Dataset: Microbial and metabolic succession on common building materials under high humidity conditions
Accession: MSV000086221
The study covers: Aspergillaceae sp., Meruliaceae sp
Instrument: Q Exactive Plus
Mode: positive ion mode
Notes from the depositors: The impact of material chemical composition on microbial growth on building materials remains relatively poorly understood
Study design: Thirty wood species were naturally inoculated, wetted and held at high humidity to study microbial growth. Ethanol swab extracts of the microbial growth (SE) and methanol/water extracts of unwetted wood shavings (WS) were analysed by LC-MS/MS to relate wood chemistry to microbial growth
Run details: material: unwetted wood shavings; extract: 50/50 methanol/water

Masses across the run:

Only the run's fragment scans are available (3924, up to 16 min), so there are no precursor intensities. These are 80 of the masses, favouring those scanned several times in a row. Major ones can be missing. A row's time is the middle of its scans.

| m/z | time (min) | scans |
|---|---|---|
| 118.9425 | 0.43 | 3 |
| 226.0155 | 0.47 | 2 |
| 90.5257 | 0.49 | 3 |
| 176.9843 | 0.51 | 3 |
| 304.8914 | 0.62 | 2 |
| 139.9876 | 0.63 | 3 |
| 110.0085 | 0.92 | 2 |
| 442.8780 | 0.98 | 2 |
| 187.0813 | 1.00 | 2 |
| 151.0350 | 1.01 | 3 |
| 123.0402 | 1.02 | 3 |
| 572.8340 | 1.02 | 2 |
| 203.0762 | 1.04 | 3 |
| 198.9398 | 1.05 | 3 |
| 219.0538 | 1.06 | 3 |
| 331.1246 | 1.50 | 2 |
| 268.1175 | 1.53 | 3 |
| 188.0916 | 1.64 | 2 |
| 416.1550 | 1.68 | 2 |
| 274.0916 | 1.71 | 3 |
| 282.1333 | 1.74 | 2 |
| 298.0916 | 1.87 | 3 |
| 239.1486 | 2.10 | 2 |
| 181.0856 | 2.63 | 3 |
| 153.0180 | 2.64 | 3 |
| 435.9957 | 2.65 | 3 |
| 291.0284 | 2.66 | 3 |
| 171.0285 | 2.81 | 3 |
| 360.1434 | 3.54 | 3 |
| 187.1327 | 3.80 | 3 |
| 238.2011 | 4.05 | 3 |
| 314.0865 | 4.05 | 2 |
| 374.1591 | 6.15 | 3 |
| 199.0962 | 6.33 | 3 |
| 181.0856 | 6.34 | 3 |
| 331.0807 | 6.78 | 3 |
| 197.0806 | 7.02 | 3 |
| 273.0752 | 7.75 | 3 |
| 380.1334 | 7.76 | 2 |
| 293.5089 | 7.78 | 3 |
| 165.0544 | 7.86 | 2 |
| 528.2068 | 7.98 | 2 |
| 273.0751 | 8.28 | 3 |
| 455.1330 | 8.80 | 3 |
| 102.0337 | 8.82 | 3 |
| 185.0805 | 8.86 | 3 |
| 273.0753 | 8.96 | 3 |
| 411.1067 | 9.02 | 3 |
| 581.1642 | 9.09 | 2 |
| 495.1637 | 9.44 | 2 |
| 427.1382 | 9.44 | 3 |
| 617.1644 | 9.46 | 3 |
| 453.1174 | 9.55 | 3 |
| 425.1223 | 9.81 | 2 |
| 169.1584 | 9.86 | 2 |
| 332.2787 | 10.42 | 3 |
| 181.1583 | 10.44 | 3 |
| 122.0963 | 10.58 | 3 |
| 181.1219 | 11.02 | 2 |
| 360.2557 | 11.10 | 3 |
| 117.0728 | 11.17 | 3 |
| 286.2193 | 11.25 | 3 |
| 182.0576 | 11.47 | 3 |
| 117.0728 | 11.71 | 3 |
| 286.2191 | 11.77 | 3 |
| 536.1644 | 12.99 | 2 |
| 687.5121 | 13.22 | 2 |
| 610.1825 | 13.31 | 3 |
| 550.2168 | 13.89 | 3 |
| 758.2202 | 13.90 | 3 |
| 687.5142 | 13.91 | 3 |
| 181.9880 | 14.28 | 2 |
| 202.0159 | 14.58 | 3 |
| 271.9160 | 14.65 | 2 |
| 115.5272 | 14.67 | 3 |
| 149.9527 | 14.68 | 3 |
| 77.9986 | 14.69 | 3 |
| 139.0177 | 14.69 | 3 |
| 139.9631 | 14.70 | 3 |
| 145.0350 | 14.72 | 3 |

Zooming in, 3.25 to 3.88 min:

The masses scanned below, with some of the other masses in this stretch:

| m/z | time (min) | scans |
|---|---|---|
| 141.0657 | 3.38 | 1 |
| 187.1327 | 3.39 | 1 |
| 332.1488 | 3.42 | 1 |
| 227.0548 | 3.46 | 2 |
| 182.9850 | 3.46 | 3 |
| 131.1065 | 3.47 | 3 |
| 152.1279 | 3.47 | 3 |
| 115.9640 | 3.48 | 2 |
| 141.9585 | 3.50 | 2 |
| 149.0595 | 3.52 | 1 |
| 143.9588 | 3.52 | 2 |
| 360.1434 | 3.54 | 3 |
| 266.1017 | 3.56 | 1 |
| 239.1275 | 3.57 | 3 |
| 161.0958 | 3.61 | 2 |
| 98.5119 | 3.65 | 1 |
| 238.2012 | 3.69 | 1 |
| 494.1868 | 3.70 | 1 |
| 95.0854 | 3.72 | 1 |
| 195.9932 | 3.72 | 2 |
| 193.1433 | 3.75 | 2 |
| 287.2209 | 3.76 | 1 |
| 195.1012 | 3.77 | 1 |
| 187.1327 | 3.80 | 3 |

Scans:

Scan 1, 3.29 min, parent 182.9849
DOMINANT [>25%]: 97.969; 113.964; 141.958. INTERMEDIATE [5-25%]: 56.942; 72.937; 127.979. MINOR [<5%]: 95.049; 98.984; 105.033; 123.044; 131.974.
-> Reads as inorganic or metal-containing ion.

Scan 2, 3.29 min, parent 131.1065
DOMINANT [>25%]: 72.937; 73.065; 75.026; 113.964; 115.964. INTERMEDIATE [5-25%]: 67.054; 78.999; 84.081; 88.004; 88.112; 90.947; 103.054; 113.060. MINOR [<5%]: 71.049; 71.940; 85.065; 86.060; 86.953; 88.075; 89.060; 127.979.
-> By mass alone: 84.081 C5H10N+, 73.065 C4H9O+.

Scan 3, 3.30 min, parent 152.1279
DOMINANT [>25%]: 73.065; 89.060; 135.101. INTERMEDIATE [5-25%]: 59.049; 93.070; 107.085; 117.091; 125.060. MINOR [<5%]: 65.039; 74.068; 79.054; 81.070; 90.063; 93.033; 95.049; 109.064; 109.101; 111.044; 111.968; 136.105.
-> Tentatively 2-(2-Ethoxyethoxy)ethanol, CCOCCOCCO (C6H14O3, [M+NH4]+).
Structure candidates for C6H14O3 [M+NH4]+, most likely first: 2-(2-Ethoxyethoxy)ethanol, CCOCCOCCO (0.54); not listed (0.46)
Fragment ions: 135.101 C6H15O3+ (NH3 lost); 117.091 C6H13O2+ (H2O + NH3 lost); 89.060 C4H9O2+; 73.065 C4H9O+; 59.049 C3H7O+

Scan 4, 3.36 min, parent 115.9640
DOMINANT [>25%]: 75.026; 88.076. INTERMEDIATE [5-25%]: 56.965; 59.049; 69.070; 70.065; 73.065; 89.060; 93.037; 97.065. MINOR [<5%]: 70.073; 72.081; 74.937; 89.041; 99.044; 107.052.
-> Not annotated.

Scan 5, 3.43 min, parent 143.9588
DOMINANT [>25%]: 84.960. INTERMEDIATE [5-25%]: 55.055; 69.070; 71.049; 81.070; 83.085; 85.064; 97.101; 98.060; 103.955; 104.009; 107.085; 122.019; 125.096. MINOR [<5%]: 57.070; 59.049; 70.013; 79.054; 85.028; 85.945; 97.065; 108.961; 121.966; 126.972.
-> Unknown.

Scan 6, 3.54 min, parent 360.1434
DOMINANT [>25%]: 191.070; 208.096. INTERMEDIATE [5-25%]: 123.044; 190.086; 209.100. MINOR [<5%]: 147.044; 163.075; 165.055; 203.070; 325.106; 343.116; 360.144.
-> The ion is C19H22NO6+.
Fragment ions: 360.144 C19H22NO6+ (precursor); 325.106 C19H17O5+ (H2O + NH3 lost); 208.096 C11H14NO3+ (C8H8O3 lost); 191.070 C11H11O3+ (C8H11NO3 lost); 190.086 C11H12NO2+ (C8H10O4 lost); 123.044 C7H7O2+

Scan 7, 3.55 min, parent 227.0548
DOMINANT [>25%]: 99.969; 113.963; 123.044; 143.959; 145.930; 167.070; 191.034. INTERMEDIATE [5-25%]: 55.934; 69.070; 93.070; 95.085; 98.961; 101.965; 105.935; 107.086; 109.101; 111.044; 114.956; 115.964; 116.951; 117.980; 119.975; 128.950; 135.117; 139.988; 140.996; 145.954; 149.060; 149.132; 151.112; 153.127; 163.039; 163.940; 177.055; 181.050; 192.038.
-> Ion C10H11O6+, likely [M+H]+ of C10H10O6; structure open.

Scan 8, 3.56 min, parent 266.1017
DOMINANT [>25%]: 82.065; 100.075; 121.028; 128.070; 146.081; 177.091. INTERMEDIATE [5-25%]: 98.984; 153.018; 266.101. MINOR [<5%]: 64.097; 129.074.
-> Ion C13H16NO5+, likely [M+H]+ of C13H15NO5; structure open.
Fragment ions: 266.101 C13H16NO5+ (precursor); 177.091 C11H13O2+ (C2H3NO3 lost); 153.018 C7H5O4+ (C6H11NO lost); 146.081 C6H12NO3+ (C7H4O2 lost); 128.070 C6H10NO2+ (C7H6O3 lost); 121.028 C7H5O2+ (C6H11NO3 lost); 100.075 C5H10NO+ (C8H6O4 lost); 82.065 C5H8N+ (C8H8O5 lost)

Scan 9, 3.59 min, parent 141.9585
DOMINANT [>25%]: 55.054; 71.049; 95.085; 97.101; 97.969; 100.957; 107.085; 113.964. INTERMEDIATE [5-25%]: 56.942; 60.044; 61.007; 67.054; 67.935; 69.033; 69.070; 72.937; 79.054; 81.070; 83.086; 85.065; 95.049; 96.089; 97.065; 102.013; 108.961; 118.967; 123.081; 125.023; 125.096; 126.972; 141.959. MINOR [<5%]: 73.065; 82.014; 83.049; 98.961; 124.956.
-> Likely iron adduct ion: FeC3H4NO2+.

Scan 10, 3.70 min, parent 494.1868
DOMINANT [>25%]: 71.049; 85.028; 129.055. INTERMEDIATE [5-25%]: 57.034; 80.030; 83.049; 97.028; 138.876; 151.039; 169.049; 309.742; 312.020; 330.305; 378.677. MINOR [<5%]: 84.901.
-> Best formula C20H28O13 as [M+NH4]+; not identified further.
Fragment ions: 312.020 C8H10NO12+ (C12H22O lost); 169.049 C8H9O4+; 151.039 C8H7O3+; 129.055 C6H9O3+; 97.028 C5H5O2+; 85.028 C4H5O2+; 83.049 C5H7O+; 71.049 C4H7O+; 57.034 C3H5O+

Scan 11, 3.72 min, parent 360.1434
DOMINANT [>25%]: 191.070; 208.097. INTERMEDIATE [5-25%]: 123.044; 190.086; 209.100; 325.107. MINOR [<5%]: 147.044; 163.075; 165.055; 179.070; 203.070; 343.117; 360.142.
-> The ion is C19H22NO6+.
Fragment ions: 360.142 C19H22NO6+ (precursor); 325.107 C19H17O5+ (H2O + NH3 lost); 208.097 C11H14NO3+ (C8H8O3 lost); 191.070 C11H11O3+ (C8H11NO3 lost); 190.086 C11H12NO2+ (C8H10O4 lost); 163.075 C10H11O2+ (C9H11NO4 lost); 123.044 C7H7O2+

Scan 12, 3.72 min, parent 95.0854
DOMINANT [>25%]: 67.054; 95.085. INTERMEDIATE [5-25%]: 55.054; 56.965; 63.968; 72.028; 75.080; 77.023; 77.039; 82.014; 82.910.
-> The ion is C7H11+. Possibly formed in the source.
Fragment ions: 95.085 C7H11+ (precursor); 67.054 C5H7+ (C2H4 lost); 55.054 C4H7+ (C3H4 lost)

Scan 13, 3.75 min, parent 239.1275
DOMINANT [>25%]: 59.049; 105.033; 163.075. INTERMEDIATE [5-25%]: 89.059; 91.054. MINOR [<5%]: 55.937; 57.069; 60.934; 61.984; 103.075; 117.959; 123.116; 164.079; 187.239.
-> Ion C13H19O4+, likely [M+H]+ of C13H18O4; structure open.
Structure candidates for C13H18O4 [M+H]+, most likely first: 2-[2-(2-methoxyethoxy)ethoxy]-1-phenylethanone, COCCOCCOCC(=O)c1ccccc1 (0.14); 1-(2-hydroxypropoxy)propan-2-yl benzoate, CC(O)COCC(C)OC(=O)c1ccccc1 (0.09); not listed (0.77)
Fragment ions: 163.075 C10H11O2+ (C3H8O2 lost); 105.033 C7H5O+ (C6H14O3 lost); 103.075 C5H11O2+ (C8H8O2 lost); 91.054 C7H7+ (C6H12O4 lost); 89.059 C4H9O2+ (C9H10O2 lost); 59.049 C3H7O+ (C10H12O3 lost)

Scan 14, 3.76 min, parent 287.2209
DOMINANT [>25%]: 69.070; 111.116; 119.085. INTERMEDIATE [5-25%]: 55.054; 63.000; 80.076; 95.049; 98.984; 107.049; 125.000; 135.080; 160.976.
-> C16H30O4, seen as [M+H]+; assigned to 2,2,4-Trimethyl-1,3-pentadienol diisobutyrate, CC(C)C(=O)OCC(C)(C)C(OC(=O)C(C)C)C(C)C.
Structure candidates for C16H30O4 [M+H]+, most likely first: 2,2,4-Trimethyl-1,3-pentadienol diisobutyrate, CC(C)C(=O)OCC(C)(C)C(OC(=O)C(C)C)C(C)C (0.95); not listed (0.05)
Fragment ions: 135.080 C9H11O+; 119.085 C9H11+; 111.116 C8H15+ (C8H16O4 lost); 107.049 C7H7O+; 95.049 C6H7O+; 69.070 C5H9+; 55.054 C4H7+

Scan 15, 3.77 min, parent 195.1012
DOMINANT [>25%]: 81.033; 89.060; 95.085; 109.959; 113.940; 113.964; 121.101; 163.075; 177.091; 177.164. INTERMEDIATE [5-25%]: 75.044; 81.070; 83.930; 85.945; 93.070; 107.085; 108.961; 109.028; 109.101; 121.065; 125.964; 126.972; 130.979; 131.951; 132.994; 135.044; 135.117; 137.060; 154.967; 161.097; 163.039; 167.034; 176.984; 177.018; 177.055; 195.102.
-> Ion C11H15O3+, likely [M+H]+ of C11H14O3; structure open.
Fragment ions: 195.102 C11H15O3+ (precursor); 177.091 C11H13O2+ (H2O lost); 163.075 C10H11O2+ (CH4O lost); 137.060 C8H9O2+ (C3H6O lost); 135.044 C8H7O2+ (C3H8O lost); 121.101 C9H13+ (C2H2O3 lost); 121.065 C8H9O+ (C3H6O2 lost); 109.101 C8H13+ (C3H2O3 lost); 109.028 C6H5O2+ (C5H10O lost); 107.085 C8H11+ (C3H4O3 lost); 95.085 C7H11+ (C4H4O3 lost); 93.070 C7H9+ (C4H6O3 lost); 81.070 C6H9+ (C5H6O3 lost); 81.033 C5H5O+ (C6H10O2 lost); 75.044 C3H7O2+ (C8H8O lost)

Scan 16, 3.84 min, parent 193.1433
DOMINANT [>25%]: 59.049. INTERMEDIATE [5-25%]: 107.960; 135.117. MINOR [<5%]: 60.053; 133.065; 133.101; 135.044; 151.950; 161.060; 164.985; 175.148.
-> Ion C9H21O4+, likely [M+H]+ of C9H20O4; structure open.
Structure candidates for C9H20O4 [M+H]+, most likely first: 2-[2-(2-hydroxypropoxy)propoxy]propan-1-ol, CC(O)COC(C)COC(C)CO (0.26); 3-[3-(3-hydroxypropoxy)propoxy]propan-1-ol, OCCCOCCCOCCCO (0.03); not listed (0.71)
Fragment ions: 59.049 C3H7O+ (C6H14O3 lost)

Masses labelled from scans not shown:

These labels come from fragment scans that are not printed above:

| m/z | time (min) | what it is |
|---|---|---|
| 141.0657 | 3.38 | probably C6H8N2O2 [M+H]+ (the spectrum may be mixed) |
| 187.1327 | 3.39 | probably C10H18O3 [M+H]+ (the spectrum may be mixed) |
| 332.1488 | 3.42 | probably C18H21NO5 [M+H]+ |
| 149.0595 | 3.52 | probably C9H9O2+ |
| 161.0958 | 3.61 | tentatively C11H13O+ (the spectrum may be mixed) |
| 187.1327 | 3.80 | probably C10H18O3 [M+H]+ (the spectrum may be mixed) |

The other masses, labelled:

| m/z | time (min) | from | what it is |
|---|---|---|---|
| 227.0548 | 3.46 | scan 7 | probably C10H10O6 [M+H]+ |
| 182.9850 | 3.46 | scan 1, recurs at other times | probably an inorganic or metal-containing ion (perhaps background, or a peak's tail) |
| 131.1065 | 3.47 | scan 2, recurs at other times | not assigned (perhaps background, or a peak's tail) |
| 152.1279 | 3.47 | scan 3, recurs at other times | tentatively 2-(2-Ethoxyethoxy)ethanol, C6H14O3 [M+NH4]+, usually a lab contaminant (perhaps background, or a peak's tail) |
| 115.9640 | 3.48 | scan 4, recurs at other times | not assigned (perhaps background, or a peak's tail) |
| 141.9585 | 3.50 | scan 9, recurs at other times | probably an iron adduct ion (perhaps background, or a peak's tail) |
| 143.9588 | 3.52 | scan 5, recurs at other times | not assigned (perhaps background, or a peak's tail) |
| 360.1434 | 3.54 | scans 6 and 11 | C19H22NO6+ |
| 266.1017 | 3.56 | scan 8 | probably C13H15NO5 [M+H]+ |
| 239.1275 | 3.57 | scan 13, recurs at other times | probably C13H18O4 [M+H]+ (perhaps background, or a peak's tail) |
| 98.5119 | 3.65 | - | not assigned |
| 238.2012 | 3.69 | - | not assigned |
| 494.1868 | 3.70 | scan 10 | probably C20H28O13 [M+NH4]+ |
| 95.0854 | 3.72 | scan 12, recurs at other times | C7H11+ (perhaps background, or a peak's tail) |
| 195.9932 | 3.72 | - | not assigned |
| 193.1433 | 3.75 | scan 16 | probably C9H20O4 [M+H]+ |
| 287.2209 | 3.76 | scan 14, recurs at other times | 2,2,4-Trimethyl-1,3-pentadienol diisobutyrate, C16H30O4 [M+H]+, usually a lab contaminant (perhaps background, or a peak's tail) |
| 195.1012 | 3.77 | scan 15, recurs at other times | probably C11H14O3 [M+H]+ (perhaps background, or a peak's tail) |